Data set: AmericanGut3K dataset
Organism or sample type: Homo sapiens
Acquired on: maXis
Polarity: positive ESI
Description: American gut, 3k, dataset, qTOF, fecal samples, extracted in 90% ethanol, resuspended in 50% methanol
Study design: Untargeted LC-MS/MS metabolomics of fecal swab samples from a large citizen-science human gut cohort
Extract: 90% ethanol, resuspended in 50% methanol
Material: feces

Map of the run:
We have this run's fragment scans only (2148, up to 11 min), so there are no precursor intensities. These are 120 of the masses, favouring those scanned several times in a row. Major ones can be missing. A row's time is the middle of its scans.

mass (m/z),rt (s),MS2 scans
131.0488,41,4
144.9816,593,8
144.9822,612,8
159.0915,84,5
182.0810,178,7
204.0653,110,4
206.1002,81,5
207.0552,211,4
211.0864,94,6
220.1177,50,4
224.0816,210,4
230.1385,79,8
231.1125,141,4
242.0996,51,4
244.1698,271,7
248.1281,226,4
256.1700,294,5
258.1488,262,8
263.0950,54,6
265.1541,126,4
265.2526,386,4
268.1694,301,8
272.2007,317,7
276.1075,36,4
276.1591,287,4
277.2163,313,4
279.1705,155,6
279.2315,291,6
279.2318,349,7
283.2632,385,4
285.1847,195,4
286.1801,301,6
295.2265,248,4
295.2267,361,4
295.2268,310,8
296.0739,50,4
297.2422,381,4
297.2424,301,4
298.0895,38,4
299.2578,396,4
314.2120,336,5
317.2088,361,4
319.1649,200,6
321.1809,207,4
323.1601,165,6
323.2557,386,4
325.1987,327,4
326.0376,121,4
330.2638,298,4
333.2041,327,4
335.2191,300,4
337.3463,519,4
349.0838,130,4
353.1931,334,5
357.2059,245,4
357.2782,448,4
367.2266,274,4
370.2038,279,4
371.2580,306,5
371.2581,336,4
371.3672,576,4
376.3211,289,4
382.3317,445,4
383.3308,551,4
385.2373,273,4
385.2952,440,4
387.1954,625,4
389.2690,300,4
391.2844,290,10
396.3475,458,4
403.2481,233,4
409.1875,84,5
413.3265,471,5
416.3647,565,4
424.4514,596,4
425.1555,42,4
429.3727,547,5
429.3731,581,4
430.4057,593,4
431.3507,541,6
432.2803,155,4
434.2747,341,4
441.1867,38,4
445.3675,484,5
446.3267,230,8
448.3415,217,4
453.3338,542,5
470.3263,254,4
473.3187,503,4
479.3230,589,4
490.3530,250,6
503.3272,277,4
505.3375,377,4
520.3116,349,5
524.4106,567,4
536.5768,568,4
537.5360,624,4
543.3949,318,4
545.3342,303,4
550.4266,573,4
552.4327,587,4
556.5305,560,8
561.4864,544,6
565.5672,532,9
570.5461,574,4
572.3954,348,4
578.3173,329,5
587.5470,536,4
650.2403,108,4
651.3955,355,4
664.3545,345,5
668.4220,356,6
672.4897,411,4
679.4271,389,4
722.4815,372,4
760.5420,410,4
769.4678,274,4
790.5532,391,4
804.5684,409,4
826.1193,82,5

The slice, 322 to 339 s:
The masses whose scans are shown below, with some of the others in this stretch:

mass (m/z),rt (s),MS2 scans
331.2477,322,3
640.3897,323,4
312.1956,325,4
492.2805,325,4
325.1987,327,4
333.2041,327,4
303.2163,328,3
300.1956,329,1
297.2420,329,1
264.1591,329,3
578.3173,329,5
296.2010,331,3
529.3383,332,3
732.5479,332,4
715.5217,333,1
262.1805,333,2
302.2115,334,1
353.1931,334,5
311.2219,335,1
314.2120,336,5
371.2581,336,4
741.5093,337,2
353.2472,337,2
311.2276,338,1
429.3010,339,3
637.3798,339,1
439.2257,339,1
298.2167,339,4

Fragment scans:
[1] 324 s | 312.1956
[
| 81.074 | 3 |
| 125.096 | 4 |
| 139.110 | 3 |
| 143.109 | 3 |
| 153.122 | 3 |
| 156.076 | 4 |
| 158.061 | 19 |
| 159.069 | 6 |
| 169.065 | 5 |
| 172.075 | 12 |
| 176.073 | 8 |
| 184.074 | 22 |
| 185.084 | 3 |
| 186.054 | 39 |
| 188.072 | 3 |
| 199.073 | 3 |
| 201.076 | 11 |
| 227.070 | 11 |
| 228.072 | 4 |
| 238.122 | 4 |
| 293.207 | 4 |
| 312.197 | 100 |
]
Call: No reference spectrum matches. No formula scored well. Small ions: 125.096 C8H13O+.

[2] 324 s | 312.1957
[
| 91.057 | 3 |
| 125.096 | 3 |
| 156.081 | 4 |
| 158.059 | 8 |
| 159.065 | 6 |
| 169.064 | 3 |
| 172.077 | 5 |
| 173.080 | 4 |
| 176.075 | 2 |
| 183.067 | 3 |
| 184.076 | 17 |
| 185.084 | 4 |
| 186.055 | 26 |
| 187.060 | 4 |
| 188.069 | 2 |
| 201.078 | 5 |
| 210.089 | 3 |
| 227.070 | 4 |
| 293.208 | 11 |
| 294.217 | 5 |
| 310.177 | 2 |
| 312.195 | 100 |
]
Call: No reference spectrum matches. No formula scored well. Small ions: 156.081 C11H10N+, 125.096 C8H13O+.

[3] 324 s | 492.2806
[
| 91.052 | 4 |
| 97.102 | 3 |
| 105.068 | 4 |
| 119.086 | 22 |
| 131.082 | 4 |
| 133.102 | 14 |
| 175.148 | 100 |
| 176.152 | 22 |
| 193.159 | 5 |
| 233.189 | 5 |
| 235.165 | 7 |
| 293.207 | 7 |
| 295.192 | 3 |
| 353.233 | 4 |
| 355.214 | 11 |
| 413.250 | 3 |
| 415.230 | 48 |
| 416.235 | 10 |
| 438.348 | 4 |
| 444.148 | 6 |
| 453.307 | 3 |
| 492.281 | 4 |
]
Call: Likely formula C23H38O10 ([M+NH4]+, ion C23H42NO10+). (p = 0.85). Class: Carboxylic acids and derivatives.
Ranked candidates for C23H38O10 [M+NH4]+:
  9% (4,6,7,9-tetraacetyloxy-5-propyldecan-2-yl) acetate, CCCC(C(CC(C)OC(C)=O)OC(C)=O)C(OC(C)=O)C(CC(C)OC(C)=O)OC(C)=O
  5% CCCC(CC(CC(CC(CC(C)OC(C)=O)OC(C)=O)OC(C)=O)OC(C)=O)OC(C)=O (in silico)
  86% not listed
Fragment ions:
  492.281 = C23H42NO10+ (precursor)
  355.214 = C22H29NO3+•
  233.189 = C16H25O+
  193.159 = C13H21O+
  175.148 = C13H19+
  119.086 = C9H11+

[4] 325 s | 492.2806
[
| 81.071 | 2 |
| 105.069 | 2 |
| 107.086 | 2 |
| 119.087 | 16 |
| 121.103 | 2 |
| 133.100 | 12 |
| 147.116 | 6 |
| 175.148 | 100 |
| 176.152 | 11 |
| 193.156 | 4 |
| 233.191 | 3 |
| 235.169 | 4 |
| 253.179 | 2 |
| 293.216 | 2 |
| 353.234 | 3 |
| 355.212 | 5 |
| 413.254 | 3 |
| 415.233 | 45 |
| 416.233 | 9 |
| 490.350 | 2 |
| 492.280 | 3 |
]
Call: Likely formula C23H38O10 ([M+NH4]+, ion C23H42NO10+). (p = 0.86). Class: Carboxylic acids and derivatives.
Ranked candidates for C23H38O10 [M+NH4]+:
  9% (4,6,7,9-tetraacetyloxy-5-propyldecan-2-yl) acetate, CCCC(C(CC(C)OC(C)=O)OC(C)=O)C(OC(C)=O)C(CC(C)OC(C)=O)OC(C)=O
  5% CCCC(CC(CC(CC(CC(C)OC(C)=O)OC(C)=O)OC(C)=O)OC(C)=O)OC(C)=O (in silico)
  86% not listed
Fragment ions:
  492.280 = C23H42NO10+ (precursor)
  415.233 = C21H35O8+ (C2H7NO2 lost)
  235.169 = C15H23O2+
  175.148 = C13H19+
  147.116 = C11H15+
  133.100 = C10H13+

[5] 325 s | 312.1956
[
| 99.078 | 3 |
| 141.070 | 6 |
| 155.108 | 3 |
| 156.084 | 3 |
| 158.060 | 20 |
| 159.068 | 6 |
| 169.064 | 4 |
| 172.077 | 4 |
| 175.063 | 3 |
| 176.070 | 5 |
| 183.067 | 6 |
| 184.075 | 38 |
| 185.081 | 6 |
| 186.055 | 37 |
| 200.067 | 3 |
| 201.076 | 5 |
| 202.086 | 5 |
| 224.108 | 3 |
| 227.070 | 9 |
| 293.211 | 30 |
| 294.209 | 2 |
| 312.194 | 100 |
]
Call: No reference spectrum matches. No formula scored well. Small ions: 141.070 C11H9+.

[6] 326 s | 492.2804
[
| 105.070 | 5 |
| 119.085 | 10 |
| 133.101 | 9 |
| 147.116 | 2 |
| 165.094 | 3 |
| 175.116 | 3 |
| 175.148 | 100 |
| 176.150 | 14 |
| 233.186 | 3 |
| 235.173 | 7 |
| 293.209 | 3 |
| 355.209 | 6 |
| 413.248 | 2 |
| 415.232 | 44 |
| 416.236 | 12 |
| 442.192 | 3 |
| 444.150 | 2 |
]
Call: Likely formula C23H38O10 ([M+NH4]+, ion C23H42NO10+). (p = 0.86).
Ranked candidates for C23H38O10 [M+NH4]+:
  9% (4,6,7,9-tetraacetyloxy-5-propyldecan-2-yl) acetate, CCCC(C(CC(C)OC(C)=O)OC(C)=O)C(OC(C)=O)C(CC(C)OC(C)=O)OC(C)=O
  5% CCCC(CC(CC(CC(CC(C)OC(C)=O)OC(C)=O)OC(C)=O)OC(C)=O)OC(C)=O (in silico)
  86% not listed
Fragment ions:
  415.232 = C21H35O8+ (C2H7NO2 lost)
  355.209 = C19H31O6+ (C4H11NO4 lost)
  175.148 = C13H19+
  133.101 = C10H13+
  119.085 = C9H11+
  105.070 = C8H9+

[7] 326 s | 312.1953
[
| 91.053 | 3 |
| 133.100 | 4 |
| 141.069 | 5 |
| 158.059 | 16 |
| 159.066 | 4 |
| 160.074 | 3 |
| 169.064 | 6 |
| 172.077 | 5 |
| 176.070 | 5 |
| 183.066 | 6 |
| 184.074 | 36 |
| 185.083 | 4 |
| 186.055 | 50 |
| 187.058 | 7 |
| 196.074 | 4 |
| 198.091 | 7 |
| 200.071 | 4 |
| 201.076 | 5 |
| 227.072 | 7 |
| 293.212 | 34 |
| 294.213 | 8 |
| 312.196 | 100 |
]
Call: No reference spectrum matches. No formula scored well. Small ions: 133.100 C10H13+.

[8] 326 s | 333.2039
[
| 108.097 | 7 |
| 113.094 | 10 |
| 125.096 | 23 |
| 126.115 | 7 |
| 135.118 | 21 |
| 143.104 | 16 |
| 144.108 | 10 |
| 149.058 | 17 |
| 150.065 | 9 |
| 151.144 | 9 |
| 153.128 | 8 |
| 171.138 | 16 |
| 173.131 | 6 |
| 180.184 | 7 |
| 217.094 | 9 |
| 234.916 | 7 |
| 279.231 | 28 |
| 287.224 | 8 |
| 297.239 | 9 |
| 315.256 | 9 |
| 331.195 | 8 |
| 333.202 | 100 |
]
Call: Ion formula probably C18H30NaO4+. A better scan would help confirm this.

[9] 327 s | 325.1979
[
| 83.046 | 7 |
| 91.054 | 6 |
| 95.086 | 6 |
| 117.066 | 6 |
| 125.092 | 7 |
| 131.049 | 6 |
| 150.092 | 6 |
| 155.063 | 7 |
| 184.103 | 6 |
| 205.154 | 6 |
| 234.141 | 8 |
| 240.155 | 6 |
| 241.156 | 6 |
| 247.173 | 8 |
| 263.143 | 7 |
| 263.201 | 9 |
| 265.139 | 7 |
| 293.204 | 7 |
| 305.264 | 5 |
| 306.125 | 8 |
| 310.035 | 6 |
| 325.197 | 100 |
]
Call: Ion formula probably C16H30NaO5+. This ion alone may not settle the call.

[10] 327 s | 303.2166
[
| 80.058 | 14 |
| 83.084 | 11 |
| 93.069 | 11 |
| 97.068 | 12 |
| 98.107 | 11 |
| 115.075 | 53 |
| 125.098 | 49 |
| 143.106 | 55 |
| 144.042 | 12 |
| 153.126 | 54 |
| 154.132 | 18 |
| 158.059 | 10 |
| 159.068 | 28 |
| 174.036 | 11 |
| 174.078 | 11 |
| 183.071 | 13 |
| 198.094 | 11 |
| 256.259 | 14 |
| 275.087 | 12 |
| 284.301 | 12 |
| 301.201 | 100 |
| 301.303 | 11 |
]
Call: Likely formula C16H30O5 ([M+H]+, ion C16H31O5+).

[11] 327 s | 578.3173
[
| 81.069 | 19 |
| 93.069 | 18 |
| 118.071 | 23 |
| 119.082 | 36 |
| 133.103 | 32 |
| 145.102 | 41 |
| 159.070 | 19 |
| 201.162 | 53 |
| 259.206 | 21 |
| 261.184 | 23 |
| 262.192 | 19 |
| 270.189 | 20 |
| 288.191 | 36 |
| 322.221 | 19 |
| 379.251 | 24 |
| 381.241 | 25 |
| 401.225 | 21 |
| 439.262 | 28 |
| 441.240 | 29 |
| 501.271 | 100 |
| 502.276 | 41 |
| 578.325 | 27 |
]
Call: Ion formula probably C27H48NO12+.

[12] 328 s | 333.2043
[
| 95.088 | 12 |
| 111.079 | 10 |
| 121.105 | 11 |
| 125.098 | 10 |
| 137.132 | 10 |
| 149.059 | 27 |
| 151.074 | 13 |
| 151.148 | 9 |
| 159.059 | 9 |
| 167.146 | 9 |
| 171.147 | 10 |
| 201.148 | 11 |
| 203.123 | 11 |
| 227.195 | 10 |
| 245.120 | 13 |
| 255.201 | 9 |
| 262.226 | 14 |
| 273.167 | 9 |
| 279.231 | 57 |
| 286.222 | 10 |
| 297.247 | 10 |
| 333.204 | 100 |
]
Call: Ion formula probably C18H30NaO4+. A better scan would help confirm this.

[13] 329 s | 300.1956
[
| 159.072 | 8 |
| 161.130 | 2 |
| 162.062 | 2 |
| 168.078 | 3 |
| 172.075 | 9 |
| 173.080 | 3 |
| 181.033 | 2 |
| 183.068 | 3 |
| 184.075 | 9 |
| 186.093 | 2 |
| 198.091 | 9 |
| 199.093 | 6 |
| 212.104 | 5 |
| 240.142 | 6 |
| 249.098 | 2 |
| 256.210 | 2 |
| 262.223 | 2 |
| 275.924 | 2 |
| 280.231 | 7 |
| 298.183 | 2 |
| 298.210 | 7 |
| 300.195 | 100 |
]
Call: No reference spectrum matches. No formula scored well.

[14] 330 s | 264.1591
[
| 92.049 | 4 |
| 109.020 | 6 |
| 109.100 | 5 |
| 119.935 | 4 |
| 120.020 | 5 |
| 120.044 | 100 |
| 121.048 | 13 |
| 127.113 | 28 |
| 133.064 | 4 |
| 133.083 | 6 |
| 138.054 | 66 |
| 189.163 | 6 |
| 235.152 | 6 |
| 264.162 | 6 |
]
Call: Likely formula C15H21NO3 ([M+H]+, ion C15H22NO3+). (p = 0.95).
Ranked candidates for C15H21NO3 [M+H]+:
  35% N-octanoylanthranilic acid, CCCCCCCC(=O)Nc1ccccc1C(=O)O
  7% octanoyl 2-aminobenzoate, CCCCCCCC(=O)OC(=O)c1ccccc1N
  58% not listed
Fragment ions:
  264.162 = C15H22NO3+ (precursor)
  189.163 = C14H21+ (CHNO3 lost)
  138.054 = C7H8NO2+ (C8H14O lost)
  120.044 = C7H6NO+ (C8H16O2 lost)
  109.100 = C8H13+ (C7H9NO3 lost)
  92.049 = C6H6N+ (C9H16O3 lost)

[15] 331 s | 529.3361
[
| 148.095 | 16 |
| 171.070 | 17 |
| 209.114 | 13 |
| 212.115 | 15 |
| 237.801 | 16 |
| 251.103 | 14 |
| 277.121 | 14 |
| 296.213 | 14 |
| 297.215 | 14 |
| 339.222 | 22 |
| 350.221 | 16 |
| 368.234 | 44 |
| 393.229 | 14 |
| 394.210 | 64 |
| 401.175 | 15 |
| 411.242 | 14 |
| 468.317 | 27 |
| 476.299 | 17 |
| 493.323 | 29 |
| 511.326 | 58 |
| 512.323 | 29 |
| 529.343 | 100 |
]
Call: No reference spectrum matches. No formula scored well. Mass differences fit H2O to 511.326.

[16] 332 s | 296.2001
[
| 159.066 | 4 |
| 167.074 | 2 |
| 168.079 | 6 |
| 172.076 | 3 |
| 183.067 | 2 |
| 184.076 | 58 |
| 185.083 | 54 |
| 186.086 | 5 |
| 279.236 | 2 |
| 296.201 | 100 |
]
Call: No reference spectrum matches. Candidate ion formulas, none certain: C20H26NO+ 0.76. If right, neutral C20H25NO, [M+H]+. Under C20H26NO+: fragment formulas: 184.076 C12H10NO+, 172.076 C11H10NO+.

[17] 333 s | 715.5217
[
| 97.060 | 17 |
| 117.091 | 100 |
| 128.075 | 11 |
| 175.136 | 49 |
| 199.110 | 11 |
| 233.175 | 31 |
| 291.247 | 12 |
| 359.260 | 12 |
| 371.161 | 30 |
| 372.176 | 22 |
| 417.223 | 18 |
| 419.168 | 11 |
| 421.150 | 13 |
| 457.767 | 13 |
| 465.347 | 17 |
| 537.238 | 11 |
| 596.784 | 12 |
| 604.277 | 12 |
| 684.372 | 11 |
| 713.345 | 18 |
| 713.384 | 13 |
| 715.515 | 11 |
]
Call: Composition C36H75O13+; not identified further. A better scan would help confirm this.

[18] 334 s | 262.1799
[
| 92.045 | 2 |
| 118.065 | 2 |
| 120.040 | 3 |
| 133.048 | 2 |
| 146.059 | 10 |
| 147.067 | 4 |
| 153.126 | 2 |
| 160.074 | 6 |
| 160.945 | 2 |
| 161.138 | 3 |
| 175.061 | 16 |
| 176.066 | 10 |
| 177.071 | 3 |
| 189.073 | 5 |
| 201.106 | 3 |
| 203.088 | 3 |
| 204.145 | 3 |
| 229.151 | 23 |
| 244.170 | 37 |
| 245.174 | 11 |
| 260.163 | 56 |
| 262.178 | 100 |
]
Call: Composition C16H24NO2+; not identified further. A better scan would help confirm this.

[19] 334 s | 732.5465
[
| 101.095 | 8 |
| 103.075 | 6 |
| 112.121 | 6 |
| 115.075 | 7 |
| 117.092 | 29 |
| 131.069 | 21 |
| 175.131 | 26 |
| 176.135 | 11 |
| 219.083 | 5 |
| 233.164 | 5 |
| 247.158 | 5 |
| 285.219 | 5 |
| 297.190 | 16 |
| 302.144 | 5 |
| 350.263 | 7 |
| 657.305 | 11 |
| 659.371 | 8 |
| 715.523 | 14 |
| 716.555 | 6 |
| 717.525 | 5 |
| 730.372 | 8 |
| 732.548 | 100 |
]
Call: Ion formula probably C36H78NO13+.

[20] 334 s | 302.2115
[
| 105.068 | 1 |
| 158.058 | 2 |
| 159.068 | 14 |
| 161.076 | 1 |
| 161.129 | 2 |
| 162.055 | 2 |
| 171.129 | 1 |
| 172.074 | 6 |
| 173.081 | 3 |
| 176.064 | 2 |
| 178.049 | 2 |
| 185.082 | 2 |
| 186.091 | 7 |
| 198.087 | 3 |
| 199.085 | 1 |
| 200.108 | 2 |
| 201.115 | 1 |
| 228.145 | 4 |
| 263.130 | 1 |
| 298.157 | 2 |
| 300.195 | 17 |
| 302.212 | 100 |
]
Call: Composition C19H28NO2+; not identified further.

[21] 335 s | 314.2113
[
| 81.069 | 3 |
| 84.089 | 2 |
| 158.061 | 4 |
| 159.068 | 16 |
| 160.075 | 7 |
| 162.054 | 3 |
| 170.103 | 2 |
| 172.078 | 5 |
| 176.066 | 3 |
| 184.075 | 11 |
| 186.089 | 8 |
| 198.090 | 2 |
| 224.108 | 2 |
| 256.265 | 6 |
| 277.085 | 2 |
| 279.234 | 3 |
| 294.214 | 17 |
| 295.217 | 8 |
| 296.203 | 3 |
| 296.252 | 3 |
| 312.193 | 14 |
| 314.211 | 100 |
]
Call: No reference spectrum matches. No formula scored well. Small ions: 81.069 C6H9+.

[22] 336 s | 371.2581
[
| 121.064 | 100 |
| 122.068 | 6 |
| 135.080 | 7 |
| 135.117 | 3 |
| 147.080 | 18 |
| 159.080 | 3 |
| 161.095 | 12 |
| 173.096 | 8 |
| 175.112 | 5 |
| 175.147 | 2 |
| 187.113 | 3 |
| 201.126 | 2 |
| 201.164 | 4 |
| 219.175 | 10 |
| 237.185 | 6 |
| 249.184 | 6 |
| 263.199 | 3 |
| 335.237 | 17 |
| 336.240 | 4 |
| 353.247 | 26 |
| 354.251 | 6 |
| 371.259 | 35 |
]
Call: Composition C24H35O3+; not identified further. (p = 1.00).
Fragment ions:
  371.259 = C24H35O3+ (precursor)
  353.247 = C24H33O2+ (H2O lost)
  335.237 = C24H31O+ (2 H2O lost)
  249.184 = C16H25O2+ (C8H10O lost)
  201.164 = C15H21+ (C9H14O3 lost)
  175.112 = C12H15O+ (C12H20O2 lost)
  173.096 = C12H13O+ (C12H22O2 lost)
  161.095 = C11H13O+
  147.080 = C10H11O+
  135.080 = C9H11O+
  121.064 = C8H9O+

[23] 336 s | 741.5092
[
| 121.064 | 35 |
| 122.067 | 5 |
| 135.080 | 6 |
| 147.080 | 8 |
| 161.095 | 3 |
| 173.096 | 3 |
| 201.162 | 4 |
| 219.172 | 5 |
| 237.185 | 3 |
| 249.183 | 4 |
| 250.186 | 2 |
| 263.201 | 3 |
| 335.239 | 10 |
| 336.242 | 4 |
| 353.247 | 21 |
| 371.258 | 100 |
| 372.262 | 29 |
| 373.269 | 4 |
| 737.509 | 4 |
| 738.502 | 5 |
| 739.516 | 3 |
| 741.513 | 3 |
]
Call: Composition C48H69O6+; not identified further. (p = 0.99).
Fragment ions:
  741.513 = C48H69O6+ (precursor)
  371.258 = C24H35O3+
  353.247 = C24H33O2+
  249.183 = C16H25O2+
  147.080 = C10H11O+
  135.080 = C9H11O+
  121.064 = C8H9O+

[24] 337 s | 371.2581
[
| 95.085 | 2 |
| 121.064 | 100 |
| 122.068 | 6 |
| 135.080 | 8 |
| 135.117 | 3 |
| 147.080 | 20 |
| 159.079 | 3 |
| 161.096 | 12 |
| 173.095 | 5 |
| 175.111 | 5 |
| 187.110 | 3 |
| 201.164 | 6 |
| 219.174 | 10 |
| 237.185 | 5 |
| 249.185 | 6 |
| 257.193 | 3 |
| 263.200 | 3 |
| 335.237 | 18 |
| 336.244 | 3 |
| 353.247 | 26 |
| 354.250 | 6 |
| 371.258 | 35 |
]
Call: Composition C24H35O3+; not identified further. (p = 1.00).
Fragment ions:
  371.258 = C24H35O3+ (precursor)
  353.247 = C24H33O2+ (H2O lost)
  335.237 = C24H31O+ (2 H2O lost)
  249.185 = C16H25O2+ (C8H10O lost)
  237.185 = C15H25O2+ (C9H10O lost)
  219.174 = C15H23O+ (C9H12O2 lost)
  201.164 = C15H21+ (C9H14O3 lost)
  175.111 = C12H15O+ (C12H20O2 lost)
  173.095 = C12H13O+ (C12H22O2 lost)
  161.096 = C11H13O+
  147.080 = C10H11O+
  135.080 = C9H11O+
  121.064 = C8H9O+

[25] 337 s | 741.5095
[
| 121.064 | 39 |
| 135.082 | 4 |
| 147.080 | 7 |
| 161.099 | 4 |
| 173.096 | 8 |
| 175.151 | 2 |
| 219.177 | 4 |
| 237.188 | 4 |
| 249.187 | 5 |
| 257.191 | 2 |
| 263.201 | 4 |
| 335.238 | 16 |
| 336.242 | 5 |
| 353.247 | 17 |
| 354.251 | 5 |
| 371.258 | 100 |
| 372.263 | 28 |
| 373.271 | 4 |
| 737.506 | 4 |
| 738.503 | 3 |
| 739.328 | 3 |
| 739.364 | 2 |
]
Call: Composition C48H69O6+; not identified further. (p = 0.99).
Fragment ions:
  371.258 = C24H35O3+
  353.247 = C24H33O2+
  173.096 = C12H13O+
  147.080 = C10H11O+
  121.064 = C8H9O+

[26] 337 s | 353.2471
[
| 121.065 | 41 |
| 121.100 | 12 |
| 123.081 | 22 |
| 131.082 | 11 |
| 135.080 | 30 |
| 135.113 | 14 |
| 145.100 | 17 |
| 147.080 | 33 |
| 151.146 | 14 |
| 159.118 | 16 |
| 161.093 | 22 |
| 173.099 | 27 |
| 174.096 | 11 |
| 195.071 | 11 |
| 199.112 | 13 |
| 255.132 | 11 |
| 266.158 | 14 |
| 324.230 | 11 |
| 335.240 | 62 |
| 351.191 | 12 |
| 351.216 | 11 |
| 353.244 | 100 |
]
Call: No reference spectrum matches. No formula scored well. Small ions: 145.100 C11H13+, 135.113 C5H15N2O2+, 123.081 C8H11O+, 121.065 C8H9O+.

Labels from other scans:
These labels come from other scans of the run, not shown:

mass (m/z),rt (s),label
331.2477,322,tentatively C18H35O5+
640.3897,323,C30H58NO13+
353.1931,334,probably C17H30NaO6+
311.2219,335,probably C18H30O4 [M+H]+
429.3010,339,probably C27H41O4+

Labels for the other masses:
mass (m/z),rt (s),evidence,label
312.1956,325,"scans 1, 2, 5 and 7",not assigned
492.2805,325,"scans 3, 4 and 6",probably C23H38O10 [M+NH4]+
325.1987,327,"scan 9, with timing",probably [M+Na]+ of the molecule that gives 303.2163 (C16H30O5)
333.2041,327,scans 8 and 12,tentatively C18H30NaO4+
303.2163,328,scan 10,probably C16H30O5 [M+H]+
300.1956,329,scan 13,not assigned
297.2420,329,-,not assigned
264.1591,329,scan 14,probably C15H21NO3 [M+H]+
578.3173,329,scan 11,tentatively C27H48NO12+
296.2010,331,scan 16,not assigned
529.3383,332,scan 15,not assigned
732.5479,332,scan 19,tentatively C36H78NO13+
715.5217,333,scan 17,probably C36H75O13+
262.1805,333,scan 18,probably C16H24NO2+
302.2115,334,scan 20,probably C19H28NO2+
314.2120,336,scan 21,not assigned
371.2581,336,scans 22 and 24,C24H35O3+
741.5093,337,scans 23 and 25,C48H69O6+
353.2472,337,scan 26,not assigned
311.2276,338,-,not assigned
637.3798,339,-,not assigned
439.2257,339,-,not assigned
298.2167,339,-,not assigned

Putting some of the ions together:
- At 328 s, 2 masses probably come from one molecule, C16H30O5: 303.2163 [M+H]+ and 325.1987 [M+Na]+.